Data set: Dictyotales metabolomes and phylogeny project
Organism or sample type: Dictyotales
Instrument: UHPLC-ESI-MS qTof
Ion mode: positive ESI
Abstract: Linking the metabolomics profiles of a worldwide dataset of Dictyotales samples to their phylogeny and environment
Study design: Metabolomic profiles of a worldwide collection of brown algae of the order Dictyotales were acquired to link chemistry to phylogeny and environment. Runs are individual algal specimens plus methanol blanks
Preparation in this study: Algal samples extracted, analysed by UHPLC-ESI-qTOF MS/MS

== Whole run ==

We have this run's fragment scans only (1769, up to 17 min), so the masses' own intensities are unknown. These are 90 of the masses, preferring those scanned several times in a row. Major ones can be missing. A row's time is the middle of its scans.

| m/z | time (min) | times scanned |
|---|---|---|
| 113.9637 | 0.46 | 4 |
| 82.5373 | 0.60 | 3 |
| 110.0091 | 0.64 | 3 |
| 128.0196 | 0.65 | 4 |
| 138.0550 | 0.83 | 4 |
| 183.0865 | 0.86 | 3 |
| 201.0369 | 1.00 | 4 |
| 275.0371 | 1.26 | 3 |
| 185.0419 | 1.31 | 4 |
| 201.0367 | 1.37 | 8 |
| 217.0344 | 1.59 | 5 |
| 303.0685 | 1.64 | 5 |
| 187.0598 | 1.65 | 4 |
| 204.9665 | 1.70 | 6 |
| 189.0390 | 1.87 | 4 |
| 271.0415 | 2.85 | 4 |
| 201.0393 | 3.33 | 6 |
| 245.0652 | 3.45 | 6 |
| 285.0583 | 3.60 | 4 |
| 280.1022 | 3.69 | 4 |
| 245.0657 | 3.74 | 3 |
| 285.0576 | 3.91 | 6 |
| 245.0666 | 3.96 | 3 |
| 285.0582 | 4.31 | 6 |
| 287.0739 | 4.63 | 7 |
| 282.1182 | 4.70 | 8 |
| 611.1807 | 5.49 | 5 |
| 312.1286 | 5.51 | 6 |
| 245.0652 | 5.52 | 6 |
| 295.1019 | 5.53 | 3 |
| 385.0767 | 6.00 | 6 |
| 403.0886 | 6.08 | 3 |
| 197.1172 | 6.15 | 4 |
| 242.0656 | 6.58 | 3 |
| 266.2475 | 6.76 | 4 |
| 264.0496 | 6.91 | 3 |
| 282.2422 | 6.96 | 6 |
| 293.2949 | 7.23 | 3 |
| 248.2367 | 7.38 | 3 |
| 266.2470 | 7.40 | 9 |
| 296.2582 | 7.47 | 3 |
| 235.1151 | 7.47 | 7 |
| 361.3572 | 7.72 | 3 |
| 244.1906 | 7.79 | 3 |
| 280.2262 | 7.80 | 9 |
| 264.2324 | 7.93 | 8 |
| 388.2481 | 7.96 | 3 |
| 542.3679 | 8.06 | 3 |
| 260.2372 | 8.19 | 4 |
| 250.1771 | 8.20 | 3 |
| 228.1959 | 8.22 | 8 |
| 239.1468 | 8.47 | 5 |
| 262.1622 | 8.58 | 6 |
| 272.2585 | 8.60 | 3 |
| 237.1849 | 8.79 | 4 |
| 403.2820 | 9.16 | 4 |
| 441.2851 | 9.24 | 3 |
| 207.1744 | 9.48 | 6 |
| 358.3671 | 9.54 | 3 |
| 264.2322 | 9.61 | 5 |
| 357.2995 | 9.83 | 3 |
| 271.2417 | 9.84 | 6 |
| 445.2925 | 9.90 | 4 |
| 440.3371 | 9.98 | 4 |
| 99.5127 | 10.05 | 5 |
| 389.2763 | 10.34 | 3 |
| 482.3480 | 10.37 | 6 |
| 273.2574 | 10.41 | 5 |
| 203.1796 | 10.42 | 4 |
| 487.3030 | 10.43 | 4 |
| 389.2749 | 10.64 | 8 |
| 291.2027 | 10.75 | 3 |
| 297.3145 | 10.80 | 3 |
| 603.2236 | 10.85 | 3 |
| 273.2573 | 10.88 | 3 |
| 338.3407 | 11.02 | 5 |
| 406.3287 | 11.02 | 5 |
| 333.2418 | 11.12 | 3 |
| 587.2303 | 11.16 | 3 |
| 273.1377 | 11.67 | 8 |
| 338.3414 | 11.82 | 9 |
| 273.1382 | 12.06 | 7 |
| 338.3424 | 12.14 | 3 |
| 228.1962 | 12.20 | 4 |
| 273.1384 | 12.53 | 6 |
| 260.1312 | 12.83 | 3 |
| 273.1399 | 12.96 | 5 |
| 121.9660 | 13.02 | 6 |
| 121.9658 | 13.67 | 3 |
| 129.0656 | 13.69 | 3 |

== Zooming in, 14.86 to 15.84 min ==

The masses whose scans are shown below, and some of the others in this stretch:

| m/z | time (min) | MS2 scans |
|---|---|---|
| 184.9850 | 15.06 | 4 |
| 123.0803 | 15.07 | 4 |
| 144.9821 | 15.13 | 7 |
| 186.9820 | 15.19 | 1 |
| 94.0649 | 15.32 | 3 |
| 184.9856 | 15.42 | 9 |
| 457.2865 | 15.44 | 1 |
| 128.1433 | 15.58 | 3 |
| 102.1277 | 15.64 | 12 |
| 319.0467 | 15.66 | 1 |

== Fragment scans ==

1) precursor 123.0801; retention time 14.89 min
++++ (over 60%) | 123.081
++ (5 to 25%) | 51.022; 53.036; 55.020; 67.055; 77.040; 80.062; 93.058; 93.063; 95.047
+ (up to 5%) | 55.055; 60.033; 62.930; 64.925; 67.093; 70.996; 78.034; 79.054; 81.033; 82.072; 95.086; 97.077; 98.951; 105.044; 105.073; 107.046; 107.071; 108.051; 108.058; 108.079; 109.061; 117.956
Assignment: Ion formula C8H11O+; adduct and structure open.

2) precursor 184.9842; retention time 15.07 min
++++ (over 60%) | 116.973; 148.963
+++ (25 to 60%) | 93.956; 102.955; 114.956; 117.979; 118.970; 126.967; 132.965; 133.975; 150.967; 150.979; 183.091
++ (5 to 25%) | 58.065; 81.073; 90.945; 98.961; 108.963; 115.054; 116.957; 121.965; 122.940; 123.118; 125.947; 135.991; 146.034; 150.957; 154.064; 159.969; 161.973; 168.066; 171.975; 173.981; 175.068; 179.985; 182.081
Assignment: Reads as inorganic or metal-containing ion. Estimated probability 0.65.

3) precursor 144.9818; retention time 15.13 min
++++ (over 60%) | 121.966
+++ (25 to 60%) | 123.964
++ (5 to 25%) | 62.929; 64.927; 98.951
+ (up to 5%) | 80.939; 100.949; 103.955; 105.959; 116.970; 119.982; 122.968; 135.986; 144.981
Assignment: Reads as inorganic or metal-containing ion. Estimated probability 0.80.

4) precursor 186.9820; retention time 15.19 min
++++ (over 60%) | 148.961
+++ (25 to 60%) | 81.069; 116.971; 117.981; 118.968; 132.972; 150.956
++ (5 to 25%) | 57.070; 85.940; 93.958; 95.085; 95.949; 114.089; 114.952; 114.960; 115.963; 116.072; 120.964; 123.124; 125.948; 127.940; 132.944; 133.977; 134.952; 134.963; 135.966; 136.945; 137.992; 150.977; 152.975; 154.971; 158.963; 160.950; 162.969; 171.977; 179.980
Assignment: Reads as inorganic or metal-containing ion. Estimated probability 0.65.

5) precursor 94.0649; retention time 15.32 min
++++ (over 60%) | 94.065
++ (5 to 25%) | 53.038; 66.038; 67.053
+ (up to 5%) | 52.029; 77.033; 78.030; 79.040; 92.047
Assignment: Ion formula C6H8N+; adduct and structure open.

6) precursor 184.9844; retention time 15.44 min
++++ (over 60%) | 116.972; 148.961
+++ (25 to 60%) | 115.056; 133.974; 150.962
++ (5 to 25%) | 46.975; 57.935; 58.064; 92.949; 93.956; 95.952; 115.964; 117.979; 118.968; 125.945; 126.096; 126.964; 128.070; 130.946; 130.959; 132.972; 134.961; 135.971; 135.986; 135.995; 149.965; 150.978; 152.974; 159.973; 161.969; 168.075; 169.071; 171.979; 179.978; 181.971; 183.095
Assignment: Reads as inorganic or metal-containing ion. Estimated probability 0.65.

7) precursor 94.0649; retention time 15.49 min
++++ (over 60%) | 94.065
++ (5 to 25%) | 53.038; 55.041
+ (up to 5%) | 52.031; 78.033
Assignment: Ion formula C6H8N+; adduct and structure open. Estimated probability 1.00. Likely class: Pyridines and derivatives.
Peak formulas, by exact mass: m/z 94.065 precursor; m/z 78.033 C5H4N+ (CH4 lost); m/z 53.038 C4H5+ (C2H3N lost)

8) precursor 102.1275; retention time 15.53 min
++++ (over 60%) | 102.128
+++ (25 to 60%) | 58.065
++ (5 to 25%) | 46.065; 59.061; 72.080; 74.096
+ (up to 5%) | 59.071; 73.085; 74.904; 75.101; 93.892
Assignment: Likely Triethylamine, CCN(CC)CC (C6H15N, [M+H]+). Estimated probability 0.82. Likely class: Organonitrogen compounds.
Chance of each structure for C6H15N [M+H]+: 0.82 Triethylamine, CCN(CC)CC; 0.18 something else
Peak formulas, by exact mass: m/z 102.128 precursor; m/z 74.096 C4H12N+ (C2H4 lost); m/z 72.080 C4H10N+ (C2H6 lost); m/z 58.065 C3H8N+ (C3H8 lost); m/z 46.065 C2H8N+ (C4H8 lost)

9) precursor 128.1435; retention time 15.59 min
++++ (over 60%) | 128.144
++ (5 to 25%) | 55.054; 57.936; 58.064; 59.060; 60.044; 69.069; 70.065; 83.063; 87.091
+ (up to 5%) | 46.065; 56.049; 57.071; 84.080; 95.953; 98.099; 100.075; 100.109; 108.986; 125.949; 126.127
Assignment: Ion C8H18N+, likely [M+H]+ of C8H17N; structure open.

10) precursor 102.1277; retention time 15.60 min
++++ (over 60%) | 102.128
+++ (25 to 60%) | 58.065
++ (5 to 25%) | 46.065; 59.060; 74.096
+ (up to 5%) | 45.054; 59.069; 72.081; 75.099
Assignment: Likely Triethylamine, CCN(CC)CC (C6H15N, [M+H]+). Estimated probability 0.82. Likely class: Organonitrogen compounds.
Chance of each structure for C6H15N [M+H]+: 0.82 Triethylamine, CCN(CC)CC; 0.18 something else
Peak formulas, by exact mass: m/z 102.128 precursor; m/z 74.096 C4H12N+ (C2H4 lost); m/z 72.081 C4H10N+ (C2H6 lost); m/z 58.065 C3H8N+ (C3H8 lost); m/z 46.065 C2H8N+ (C4H8 lost)

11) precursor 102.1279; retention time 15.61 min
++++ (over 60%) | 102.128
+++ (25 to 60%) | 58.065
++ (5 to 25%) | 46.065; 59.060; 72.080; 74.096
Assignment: Likely Triethylamine, CCN(CC)CC (C6H15N, [M+H]+). Estimated probability 0.82. Likely class: Organonitrogen compounds.
Chance of each structure for C6H15N [M+H]+: 0.82 Triethylamine, CCN(CC)CC; 0.18 something else
Peak formulas, by exact mass: m/z 102.128 precursor; m/z 74.096 C4H12N+ (C2H4 lost); m/z 72.080 C4H10N+ (C2H6 lost); m/z 58.065 C3H8N+ (C3H8 lost); m/z 46.065 C2H8N+ (C4H8 lost)

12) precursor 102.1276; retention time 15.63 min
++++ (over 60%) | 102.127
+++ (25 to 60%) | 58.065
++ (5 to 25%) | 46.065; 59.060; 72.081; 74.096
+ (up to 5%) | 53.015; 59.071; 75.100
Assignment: Likely Triethylamine, CCN(CC)CC (C6H15N, [M+H]+). Estimated probability 0.82. Likely class: Organonitrogen compounds.
Chance of each structure for C6H15N [M+H]+: 0.82 Triethylamine, CCN(CC)CC; 0.18 something else
Peak formulas, by exact mass: m/z 102.127 precursor; m/z 74.096 C4H12N+ (C2H4 lost); m/z 72.081 C4H10N+ (C2H6 lost); m/z 58.065 C3H8N+ (C3H8 lost); m/z 46.065 C2H8N+ (C4H8 lost)

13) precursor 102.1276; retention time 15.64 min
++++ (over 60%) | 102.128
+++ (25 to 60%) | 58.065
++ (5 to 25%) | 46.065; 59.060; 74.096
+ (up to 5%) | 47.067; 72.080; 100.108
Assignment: Likely Triethylamine, CCN(CC)CC (C6H15N, [M+H]+). Estimated probability 0.82. Likely class: Organonitrogen compounds.
Chance of each structure for C6H15N [M+H]+: 0.82 Triethylamine, CCN(CC)CC; 0.18 something else
Peak formulas, by exact mass: m/z 102.128 precursor; m/z 74.096 C4H12N+ (C2H4 lost); m/z 72.080 C4H10N+ (C2H6 lost); m/z 58.065 C3H8N+ (C3H8 lost); m/z 46.065 C2H8N+ (C4H8 lost)

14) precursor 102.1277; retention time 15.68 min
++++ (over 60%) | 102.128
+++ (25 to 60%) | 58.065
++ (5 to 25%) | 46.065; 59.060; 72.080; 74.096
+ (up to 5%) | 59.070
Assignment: Likely Triethylamine, CCN(CC)CC (C6H15N, [M+H]+). Estimated probability 0.82. Likely class: Organonitrogen compounds.
Chance of each structure for C6H15N [M+H]+: 0.82 Triethylamine, CCN(CC)CC; 0.18 something else
Peak formulas, by exact mass: m/z 102.128 precursor; m/z 74.096 C4H12N+ (C2H4 lost); m/z 72.080 C4H10N+ (C2H6 lost); m/z 58.065 C3H8N+ (C3H8 lost); m/z 46.065 C2H8N+ (C4H8 lost)

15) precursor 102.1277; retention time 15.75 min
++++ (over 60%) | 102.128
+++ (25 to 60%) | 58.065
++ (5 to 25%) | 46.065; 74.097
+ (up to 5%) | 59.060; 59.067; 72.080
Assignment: Likely Triethylamine, CCN(CC)CC (C6H15N, [M+H]+). Estimated probability 0.82. Likely class: Organonitrogen compounds.
Chance of each structure for C6H15N [M+H]+: 0.82 Triethylamine, CCN(CC)CC; 0.18 something else
Peak formulas, by exact mass: m/z 102.128 precursor; m/z 74.097 C4H12N+ (C2H4 lost); m/z 72.080 C4H10N+ (C2H6 lost); m/z 58.065 C3H8N+ (C3H8 lost); m/z 46.065 C2H8N+ (C4H8 lost)

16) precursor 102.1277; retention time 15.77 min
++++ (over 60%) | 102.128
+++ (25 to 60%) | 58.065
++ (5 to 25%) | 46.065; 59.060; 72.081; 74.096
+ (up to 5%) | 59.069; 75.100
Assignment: Likely Triethylamine, CCN(CC)CC (C6H15N, [M+H]+). Estimated probability 0.82. Likely class: Organonitrogen compounds.
Chance of each structure for C6H15N [M+H]+: 0.82 Triethylamine, CCN(CC)CC; 0.18 something else
Peak formulas, by exact mass: m/z 102.128 precursor; m/z 74.096 C4H12N+ (C2H4 lost); m/z 72.081 C4H10N+ (C2H6 lost); m/z 58.065 C3H8N+ (C3H8 lost); m/z 46.065 C2H8N+ (C4H8 lost)

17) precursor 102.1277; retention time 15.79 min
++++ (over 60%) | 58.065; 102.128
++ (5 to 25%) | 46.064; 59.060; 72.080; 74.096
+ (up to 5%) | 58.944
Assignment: Likely Triethylamine, CCN(CC)CC (C6H15N, [M+H]+). Estimated probability 0.82. Likely class: Organonitrogen compounds.
Chance of each structure for C6H15N [M+H]+: 0.82 Triethylamine, CCN(CC)CC; 0.18 something else
Peak formulas, by exact mass: m/z 102.128 precursor; m/z 74.096 C4H12N+ (C2H4 lost); m/z 72.080 C4H10N+ (C2H6 lost); m/z 58.065 C3H8N+ (C3H8 lost); m/z 46.064 C2H8N+ (C4H8 lost)

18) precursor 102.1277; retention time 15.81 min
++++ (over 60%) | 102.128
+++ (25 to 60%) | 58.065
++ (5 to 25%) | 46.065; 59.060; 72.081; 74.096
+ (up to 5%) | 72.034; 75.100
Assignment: Likely Triethylamine, CCN(CC)CC (C6H15N, [M+H]+). Estimated probability 0.82. Likely class: Organonitrogen compounds.
Chance of each structure for C6H15N [M+H]+: 0.82 Triethylamine, CCN(CC)CC; 0.18 something else
Peak formulas, by exact mass: m/z 102.128 precursor; m/z 74.096 C4H12N+ (C2H4 lost); m/z 72.081 C4H10N+ (C2H6 lost); m/z 58.065 C3H8N+ (C3H8 lost); m/z 46.065 C2H8N+ (C4H8 lost)

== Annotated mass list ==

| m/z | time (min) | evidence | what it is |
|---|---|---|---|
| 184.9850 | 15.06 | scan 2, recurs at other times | probably an inorganic or metal-containing ion (perhaps background, or a peak's tail) |
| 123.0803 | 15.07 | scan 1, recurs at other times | probably C8H11O+ (perhaps background, or a peak's tail) |
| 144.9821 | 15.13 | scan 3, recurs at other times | probably an inorganic or metal-containing ion (perhaps background, or a peak's tail) |
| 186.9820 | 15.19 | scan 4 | probably an inorganic or metal-containing ion |
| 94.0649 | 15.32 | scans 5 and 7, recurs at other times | probably C6H8N+ (perhaps background, or a peak's tail) |
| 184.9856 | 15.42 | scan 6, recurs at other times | probably an inorganic or metal-containing ion (perhaps background, or a peak's tail) |
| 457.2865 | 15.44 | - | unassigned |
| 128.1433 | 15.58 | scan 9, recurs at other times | probably C8H17N [M+H]+ (perhaps background, or a peak's tail) |
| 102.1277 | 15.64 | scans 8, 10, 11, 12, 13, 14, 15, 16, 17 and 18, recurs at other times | likely Triethylamine, C6H15N [M+H]+, usually a lab contaminant (perhaps background, or a peak's tail) |
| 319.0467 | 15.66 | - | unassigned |